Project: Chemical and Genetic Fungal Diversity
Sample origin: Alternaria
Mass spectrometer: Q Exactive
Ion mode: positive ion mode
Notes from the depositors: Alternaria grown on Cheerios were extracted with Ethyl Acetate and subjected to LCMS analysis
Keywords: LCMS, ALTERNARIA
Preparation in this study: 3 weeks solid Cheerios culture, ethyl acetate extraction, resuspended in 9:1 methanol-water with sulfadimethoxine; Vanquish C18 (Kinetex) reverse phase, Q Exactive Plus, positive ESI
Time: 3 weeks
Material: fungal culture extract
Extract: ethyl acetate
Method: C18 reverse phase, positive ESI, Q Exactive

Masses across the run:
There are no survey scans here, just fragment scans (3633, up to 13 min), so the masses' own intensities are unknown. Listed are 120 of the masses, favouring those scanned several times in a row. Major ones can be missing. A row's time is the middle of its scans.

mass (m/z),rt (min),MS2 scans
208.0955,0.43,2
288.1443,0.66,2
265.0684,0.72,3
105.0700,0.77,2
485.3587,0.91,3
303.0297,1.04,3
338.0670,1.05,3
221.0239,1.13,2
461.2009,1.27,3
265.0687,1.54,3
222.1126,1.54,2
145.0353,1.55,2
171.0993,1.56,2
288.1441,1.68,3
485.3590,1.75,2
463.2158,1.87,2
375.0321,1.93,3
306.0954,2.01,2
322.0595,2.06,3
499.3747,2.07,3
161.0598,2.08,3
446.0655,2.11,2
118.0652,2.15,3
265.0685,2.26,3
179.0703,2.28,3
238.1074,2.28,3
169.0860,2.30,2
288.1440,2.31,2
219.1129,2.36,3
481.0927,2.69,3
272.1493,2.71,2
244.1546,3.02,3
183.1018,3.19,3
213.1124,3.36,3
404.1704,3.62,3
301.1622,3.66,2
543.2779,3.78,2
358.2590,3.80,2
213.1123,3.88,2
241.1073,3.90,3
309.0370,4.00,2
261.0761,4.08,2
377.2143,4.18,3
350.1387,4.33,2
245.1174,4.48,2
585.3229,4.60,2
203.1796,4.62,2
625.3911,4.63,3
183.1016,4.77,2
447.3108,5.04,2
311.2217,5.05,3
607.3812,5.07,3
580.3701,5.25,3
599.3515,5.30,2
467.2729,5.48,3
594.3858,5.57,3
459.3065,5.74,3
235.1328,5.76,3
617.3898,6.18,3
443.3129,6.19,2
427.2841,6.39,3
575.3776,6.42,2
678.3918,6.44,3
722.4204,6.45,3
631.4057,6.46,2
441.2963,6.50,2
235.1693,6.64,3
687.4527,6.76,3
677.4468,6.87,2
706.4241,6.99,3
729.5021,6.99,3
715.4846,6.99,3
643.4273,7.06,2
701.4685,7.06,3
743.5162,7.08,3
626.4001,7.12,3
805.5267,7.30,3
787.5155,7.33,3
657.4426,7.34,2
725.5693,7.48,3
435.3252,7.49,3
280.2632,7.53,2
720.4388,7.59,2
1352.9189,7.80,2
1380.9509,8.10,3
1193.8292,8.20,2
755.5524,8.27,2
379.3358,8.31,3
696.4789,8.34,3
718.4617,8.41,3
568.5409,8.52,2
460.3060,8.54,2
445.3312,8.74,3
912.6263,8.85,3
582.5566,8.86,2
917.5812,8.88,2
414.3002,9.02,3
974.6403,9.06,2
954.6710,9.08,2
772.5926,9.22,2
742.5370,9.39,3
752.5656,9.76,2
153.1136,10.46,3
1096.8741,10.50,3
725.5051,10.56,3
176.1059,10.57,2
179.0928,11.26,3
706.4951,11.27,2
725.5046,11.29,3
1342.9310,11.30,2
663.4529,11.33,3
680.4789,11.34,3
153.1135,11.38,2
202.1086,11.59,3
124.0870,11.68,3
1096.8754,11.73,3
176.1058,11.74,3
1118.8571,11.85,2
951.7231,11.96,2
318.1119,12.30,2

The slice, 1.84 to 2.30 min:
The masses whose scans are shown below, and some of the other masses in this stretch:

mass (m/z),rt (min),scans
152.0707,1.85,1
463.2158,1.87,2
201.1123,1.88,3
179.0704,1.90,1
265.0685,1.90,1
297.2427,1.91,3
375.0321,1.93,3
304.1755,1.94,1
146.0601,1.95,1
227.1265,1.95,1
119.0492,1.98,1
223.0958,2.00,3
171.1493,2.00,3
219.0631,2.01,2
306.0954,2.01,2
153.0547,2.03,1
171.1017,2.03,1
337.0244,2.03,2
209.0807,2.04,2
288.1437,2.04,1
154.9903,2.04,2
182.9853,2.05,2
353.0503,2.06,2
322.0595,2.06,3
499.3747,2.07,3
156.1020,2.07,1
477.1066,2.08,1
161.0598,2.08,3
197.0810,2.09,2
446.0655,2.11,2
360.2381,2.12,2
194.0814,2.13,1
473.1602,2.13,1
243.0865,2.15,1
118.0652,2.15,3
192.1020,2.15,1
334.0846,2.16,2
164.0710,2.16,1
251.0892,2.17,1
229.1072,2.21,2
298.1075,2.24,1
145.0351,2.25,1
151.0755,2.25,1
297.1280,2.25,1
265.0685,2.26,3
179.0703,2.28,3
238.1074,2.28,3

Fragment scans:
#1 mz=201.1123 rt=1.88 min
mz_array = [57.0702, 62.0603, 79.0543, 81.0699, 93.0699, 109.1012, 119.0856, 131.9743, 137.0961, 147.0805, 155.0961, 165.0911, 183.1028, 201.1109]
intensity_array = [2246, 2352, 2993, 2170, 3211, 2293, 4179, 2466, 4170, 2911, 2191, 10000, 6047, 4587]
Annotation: C10H17O4+; most likely C10H16O4 as [M+H]+. No structure assigned.
Peak assignments: 57.0702: C4H9+; 79.0543: C6H7+; 81.0699: C6H9+; 93.0699: C7H9+; 109.1012: C8H13+; 119.0856: C9H11+; 137.0961: C9H13O+; 147.0805: C10H11O+; 165.0911: C10H13O2+; 201.1109: C10H17O4+ precursor

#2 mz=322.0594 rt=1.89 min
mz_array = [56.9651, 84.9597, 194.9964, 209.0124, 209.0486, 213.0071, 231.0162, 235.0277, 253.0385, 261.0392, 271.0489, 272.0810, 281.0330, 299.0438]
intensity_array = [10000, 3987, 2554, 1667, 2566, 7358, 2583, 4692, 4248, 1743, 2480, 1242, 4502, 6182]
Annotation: Probably not a sample metabolite as such: calcium adduct ion, CaC13H16NO6+.

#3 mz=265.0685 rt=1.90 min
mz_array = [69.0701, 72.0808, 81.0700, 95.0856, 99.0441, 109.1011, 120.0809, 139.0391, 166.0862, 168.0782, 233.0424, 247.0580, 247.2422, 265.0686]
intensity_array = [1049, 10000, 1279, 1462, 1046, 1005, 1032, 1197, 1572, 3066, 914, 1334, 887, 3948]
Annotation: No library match. Formula candidates: C9H17N2O3S2+ 0.47. Losses from the precursor: H2O to 247.0580. By mass alone: 139.0391 C7H7O3+, 109.1011 C8H13+, 99.0441 C5H7O2+, 95.0856 C7H11+, 81.0700 C6H9+, 72.0808 C4H10N+, 69.0701 C5H9+.

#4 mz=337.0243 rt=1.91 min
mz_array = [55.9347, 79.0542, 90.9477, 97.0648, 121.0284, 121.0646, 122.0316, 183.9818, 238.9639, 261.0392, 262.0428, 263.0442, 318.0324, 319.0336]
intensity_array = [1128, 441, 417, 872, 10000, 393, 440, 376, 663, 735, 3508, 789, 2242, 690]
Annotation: Probably not a sample metabolite as such: iron adduct ion, FeC13H15NO6+. This scan alone may not settle the call.

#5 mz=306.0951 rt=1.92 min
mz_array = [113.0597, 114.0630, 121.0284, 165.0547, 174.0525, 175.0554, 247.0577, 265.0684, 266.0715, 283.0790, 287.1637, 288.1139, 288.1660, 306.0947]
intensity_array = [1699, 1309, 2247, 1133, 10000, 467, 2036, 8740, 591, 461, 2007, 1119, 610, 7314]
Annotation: Ion formula probably C13H17NNaO6+. This ion alone may not settle the call.
Peak assignments: 113.0597: C6H9O2+; 121.0284: C7H5O2+; 165.0547: C9H9O3+; 174.0525: C8H9NNaO2+; 247.0577: C11H12NaO5+; 265.0684: C11H14NaO6+; 306.0947: C13H17NNaO6+ precursor

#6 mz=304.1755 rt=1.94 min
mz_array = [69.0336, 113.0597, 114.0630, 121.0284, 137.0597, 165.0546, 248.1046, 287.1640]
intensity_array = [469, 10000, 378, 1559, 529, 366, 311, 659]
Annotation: C14H26NO6+; most likely C14H22O6 as [M+NH4]+. No structure assigned. Class: Carboxylic acids and derivatives.
Peak assignments: 69.0336: C4H5O+; 113.0597: C6H9O2+; 121.0284: C7H5O2+; 137.0597: C8H9O2+
Chance of each structure for C14H22O6 [M+NH4]+: C=C(C)C(=O)OCCOCCOCCOC(=O)C(=C)C 0.61; not listed 0.39

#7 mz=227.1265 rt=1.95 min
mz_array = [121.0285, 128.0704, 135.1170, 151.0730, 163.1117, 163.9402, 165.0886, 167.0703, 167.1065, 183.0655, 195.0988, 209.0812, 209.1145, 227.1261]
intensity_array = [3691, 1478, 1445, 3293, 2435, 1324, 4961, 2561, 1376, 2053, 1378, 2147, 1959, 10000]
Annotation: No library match. No confident formula. Losses from the precursor: C2H4O2 to 167.1065, CH2O2 + H2O to 163.1117. By mass alone: 163.1117 C11H15O+, 135.1170 C10H15+.

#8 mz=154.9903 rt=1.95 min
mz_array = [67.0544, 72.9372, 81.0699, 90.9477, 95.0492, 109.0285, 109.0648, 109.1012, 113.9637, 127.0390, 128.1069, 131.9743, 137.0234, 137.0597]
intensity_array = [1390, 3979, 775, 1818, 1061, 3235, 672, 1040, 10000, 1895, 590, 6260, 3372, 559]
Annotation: Probably not a sample metabolite as such: iron adduct ion, FeC4H7N2O+.

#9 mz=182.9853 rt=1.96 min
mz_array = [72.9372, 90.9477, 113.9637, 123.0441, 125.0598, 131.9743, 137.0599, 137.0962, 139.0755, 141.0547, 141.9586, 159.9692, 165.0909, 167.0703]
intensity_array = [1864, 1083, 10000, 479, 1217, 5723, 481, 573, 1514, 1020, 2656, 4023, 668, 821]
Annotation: Reads as inorganic or metal-containing ion.

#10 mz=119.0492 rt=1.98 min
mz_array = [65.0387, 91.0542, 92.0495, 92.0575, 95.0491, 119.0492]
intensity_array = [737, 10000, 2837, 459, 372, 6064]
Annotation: Composition C8H7O+; not identified further.
Peak assignments: 65.0387: C5H5+; 91.0542: C7H7+; 119.0492: C8H7O+ precursor

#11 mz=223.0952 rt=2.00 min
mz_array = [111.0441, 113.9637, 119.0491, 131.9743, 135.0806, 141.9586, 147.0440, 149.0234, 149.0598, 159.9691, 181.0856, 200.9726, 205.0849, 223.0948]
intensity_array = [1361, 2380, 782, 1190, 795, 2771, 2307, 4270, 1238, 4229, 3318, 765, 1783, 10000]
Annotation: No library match. No confident formula. Losses from the precursor: H2O to 205.0849, C2H2O to 181.0856. By mass alone: 135.0806 C9H11O+, 111.0441 C6H7O2+.

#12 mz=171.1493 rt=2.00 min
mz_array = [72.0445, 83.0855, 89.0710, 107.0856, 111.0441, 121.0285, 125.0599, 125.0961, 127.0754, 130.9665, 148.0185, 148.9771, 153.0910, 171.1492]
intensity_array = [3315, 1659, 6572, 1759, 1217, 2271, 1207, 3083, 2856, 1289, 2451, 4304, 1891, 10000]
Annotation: Ion formula probably C9H19N2O+.
Peak assignments: 72.0445: C3H6NO+; 83.0855: C6H11+; 89.0710: C3H9N2O+; 107.0856: C8H11+; 125.0961: C8H13O+; 171.1492: C9H19N2O+ precursor

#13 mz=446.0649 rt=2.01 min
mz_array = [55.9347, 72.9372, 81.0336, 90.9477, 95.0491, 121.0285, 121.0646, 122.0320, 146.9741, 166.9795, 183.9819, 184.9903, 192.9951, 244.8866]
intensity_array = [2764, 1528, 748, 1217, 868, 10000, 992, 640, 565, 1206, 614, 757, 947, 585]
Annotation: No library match. Formula candidates: C19H16N3O8S+ 0.38. By mass alone: 121.0646 C8H9O+, 95.0491 C6H7O+, 81.0336 C5H5O+.

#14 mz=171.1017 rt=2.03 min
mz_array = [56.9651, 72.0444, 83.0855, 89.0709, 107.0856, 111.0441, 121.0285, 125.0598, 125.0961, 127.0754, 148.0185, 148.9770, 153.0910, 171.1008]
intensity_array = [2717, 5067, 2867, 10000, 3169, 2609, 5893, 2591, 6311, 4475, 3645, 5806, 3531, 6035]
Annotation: C9H15O3+; most likely C9H14O3 as [M+H]+. No structure assigned.
Peak assignments: 83.0855: C6H11+; 107.0856: C8H11+; 111.0441: C6H7O2+; 125.0598: C7H9O2+; 125.0961: C8H13O+; 127.0754: C7H11O2+; 153.0910: C9H13O2+; 171.1008: C9H15O3+ precursor

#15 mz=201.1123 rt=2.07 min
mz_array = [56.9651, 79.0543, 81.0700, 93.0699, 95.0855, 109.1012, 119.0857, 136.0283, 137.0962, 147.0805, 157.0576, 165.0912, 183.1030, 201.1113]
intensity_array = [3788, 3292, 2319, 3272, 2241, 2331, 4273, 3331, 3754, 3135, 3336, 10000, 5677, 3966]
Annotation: C10H17O4+; most likely C10H16O4 as [M+H]+. No structure assigned.
Peak assignments: 79.0543: C6H7+; 81.0700: C6H9+; 93.0699: C7H9+; 95.0855: C7H11+; 109.1012: C8H13+; 119.0857: C9H11+; 137.0962: C9H13O+; 147.0805: C10H11O+; 165.0912: C10H13O2+; 201.1113: C10H17O4+ precursor

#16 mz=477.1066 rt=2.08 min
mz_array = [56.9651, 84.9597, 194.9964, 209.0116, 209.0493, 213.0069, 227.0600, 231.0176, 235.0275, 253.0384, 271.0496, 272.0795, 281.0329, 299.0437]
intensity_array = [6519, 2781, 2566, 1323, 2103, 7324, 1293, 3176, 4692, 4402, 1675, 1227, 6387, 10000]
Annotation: Reads as metal adduct ion.

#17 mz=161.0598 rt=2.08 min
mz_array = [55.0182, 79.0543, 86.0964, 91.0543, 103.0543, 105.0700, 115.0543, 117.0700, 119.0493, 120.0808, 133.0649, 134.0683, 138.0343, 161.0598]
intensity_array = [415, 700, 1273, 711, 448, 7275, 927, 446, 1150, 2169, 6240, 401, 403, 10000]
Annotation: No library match. No confident formula. Losses from the precursor: CO to 133.0649, C2H2O to 119.0493, CH2O2 to 115.0543. By mass alone: 117.0700 C9H9+, 115.0543 C9H7+, 105.0700 C8H9+, 103.0543 C8H7+, 91.0543 C7H7+, 86.0964 C5H12N+, 79.0543 C6H7+, 55.0182 C3H3O+. Commonly read as 86.0964 (leucine or isoleucine immonium), though other structures fit.

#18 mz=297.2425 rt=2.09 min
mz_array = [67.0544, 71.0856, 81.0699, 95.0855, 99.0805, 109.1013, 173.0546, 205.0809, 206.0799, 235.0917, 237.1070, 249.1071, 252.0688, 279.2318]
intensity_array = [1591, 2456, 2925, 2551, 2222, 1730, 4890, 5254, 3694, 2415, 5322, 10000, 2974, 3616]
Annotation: Composition C18H33O3+; not identified further. Much of the strong signal is not assigned to this ion.

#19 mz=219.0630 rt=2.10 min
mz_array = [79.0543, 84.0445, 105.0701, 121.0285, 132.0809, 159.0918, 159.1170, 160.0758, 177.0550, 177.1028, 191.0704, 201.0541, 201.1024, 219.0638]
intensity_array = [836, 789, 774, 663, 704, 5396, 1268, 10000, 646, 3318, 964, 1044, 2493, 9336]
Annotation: Ion formula probably C10H12NaO4+. Much of the strong signal is not assigned to this ion.

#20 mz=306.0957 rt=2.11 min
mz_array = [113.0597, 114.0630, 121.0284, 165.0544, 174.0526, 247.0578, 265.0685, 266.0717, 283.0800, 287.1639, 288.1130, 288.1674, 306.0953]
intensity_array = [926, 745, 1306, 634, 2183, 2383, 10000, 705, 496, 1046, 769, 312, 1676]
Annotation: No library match. No confident formula. Losses from the precursor: C5H8O4 to 174.0526. By mass alone: 113.0597 C6H9O2+.

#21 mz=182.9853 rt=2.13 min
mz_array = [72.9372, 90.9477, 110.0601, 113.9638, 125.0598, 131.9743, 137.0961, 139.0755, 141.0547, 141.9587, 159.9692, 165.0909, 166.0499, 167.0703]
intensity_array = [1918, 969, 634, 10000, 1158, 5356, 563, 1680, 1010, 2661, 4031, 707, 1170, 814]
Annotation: Probably not a sample metabolite as such: iron adduct ion, FeC5H7N2O2+. This scan alone may not settle the call.

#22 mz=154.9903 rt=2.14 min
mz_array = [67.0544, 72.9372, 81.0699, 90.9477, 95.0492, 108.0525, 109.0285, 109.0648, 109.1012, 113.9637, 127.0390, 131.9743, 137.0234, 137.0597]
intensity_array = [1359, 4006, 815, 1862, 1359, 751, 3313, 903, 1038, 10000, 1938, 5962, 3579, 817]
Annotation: Probably not a sample metabolite as such: iron adduct ion, FeC4H7N2O+.

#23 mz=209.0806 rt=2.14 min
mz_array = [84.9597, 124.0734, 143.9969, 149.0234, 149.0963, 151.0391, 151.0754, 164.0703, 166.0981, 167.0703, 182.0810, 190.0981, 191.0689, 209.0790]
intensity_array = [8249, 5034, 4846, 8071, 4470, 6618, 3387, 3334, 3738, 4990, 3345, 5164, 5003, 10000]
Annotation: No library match. No confident formula. Losses from the precursor: C2H2O to 167.0703. By mass alone: 149.0963 C10H13O+.

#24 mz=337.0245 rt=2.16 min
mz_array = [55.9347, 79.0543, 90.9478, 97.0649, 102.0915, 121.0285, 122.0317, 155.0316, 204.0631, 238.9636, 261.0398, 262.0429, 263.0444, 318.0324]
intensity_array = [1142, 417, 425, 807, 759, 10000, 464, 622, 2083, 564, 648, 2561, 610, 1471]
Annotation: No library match. No confident formula. By mass alone: 102.0915 C5H12NO+, 97.0649 C6H9O+.

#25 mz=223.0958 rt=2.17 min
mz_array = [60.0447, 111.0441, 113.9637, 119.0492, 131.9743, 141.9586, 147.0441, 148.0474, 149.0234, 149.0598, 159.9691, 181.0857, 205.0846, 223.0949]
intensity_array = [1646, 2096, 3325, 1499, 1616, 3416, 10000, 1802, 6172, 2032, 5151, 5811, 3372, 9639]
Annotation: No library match. No confident formula. Losses from the precursor: H2O to 205.0846, C2H2O to 181.0857. By mass alone: 111.0441 C6H7O2+, 60.0447 C2H6NO+.

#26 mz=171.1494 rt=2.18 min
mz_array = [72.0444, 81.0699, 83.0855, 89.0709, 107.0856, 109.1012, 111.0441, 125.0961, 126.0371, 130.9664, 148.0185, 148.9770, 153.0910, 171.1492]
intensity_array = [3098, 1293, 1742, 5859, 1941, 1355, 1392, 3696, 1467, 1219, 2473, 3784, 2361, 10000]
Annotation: Ion formula probably C9H19N2O+.
Peak assignments: 72.0444: C3H6NO+; 81.0699: C6H9+; 83.0855: C6H11+; 89.0709: C3H9N2O+; 107.0856: C8H11+; 109.1012: C8H13+; 125.0961: C8H13O+; 171.1492: C9H19N2O+ precursor

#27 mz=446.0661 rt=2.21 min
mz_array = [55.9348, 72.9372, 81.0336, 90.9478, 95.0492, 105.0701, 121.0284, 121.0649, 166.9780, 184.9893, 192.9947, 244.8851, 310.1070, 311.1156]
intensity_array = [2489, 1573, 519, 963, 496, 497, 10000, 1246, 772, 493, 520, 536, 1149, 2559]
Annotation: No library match. No confident formula. By mass alone: 121.0649 C8H9O+, 81.0336 C5H5O+.

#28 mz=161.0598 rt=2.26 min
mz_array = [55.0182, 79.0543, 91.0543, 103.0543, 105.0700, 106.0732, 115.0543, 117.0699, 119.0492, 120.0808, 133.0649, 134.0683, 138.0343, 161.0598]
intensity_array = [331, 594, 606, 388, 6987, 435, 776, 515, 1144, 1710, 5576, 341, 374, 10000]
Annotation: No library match. Formula candidates: C10H9O2+ 0.95. Under C10H9O2+: assigned ions: 133.0649 C9H9O+, 119.0492 C8H7O+, 117.0699 C9H9+, 115.0543 C9H7+, 105.0700 C8H9+, 103.0543 C8H7+, 91.0543 C7H7+, 79.0543 C6H7+, 55.0182 C3H3O+. Losses from the precursor: CO to 133.0649, C2H2O to 119.0492, CH2O2 to 115.0543.

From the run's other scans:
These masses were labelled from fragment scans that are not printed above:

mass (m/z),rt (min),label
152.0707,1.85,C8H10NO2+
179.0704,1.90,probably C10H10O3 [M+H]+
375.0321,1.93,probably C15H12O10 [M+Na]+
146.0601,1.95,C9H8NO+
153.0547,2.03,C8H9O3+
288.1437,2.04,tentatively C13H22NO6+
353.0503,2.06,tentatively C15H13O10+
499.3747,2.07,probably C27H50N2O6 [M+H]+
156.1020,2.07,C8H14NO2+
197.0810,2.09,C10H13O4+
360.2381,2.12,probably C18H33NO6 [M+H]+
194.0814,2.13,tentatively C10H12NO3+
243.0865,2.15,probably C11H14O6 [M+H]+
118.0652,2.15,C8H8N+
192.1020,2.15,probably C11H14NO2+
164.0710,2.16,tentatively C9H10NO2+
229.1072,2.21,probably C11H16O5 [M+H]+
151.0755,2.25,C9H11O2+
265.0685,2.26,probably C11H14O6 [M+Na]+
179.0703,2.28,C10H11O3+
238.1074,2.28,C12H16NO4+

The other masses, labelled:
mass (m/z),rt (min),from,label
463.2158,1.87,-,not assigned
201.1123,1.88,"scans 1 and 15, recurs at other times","probably C10H16O4 [M+H]+ (perhaps background, or a peak's tail)"
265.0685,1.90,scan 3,not assigned
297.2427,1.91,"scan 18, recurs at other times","probably C18H33O3+ (the spectrum may be mixed) (perhaps background, or a peak's tail)"
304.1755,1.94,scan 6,probably C14H22O6 [M+NH4]+
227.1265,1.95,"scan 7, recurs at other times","not assigned (perhaps background, or a peak's tail)"
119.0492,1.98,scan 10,C8H7O+
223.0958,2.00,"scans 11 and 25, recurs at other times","not assigned (perhaps background, or a peak's tail)"
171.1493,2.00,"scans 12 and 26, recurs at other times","tentatively C9H19N2O+ (perhaps background, or a peak's tail)"
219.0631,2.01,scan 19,tentatively C10H12NaO4+ (the spectrum may be mixed)
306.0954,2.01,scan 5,tentatively C13H17NNaO6+
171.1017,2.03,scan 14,probably C9H14O3 [M+H]+
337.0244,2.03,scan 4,probably an iron adduct ion
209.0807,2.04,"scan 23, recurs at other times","not assigned (perhaps background, or a peak's tail)"
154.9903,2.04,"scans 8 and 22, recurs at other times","probably an iron adduct ion (perhaps background, or a peak's tail)"
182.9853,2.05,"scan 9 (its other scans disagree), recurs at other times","probably an inorganic or metal-containing ion (perhaps background, or a peak's tail)"
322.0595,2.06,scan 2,probably a calcium adduct ion
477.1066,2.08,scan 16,probably a metal adduct ion
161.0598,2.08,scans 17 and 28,not assigned
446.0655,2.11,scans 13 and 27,not assigned
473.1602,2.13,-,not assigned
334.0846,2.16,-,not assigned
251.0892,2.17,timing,probably [M+Na]+ of the molecule that gives 229.1072 (C11H16O5)
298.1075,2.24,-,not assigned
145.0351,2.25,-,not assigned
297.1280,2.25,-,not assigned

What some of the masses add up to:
- At 2.21 min, 2 masses probably come from one molecule, C11H16O5: 229.1072 [M+H]+ and 251.0892 [M+Na]+.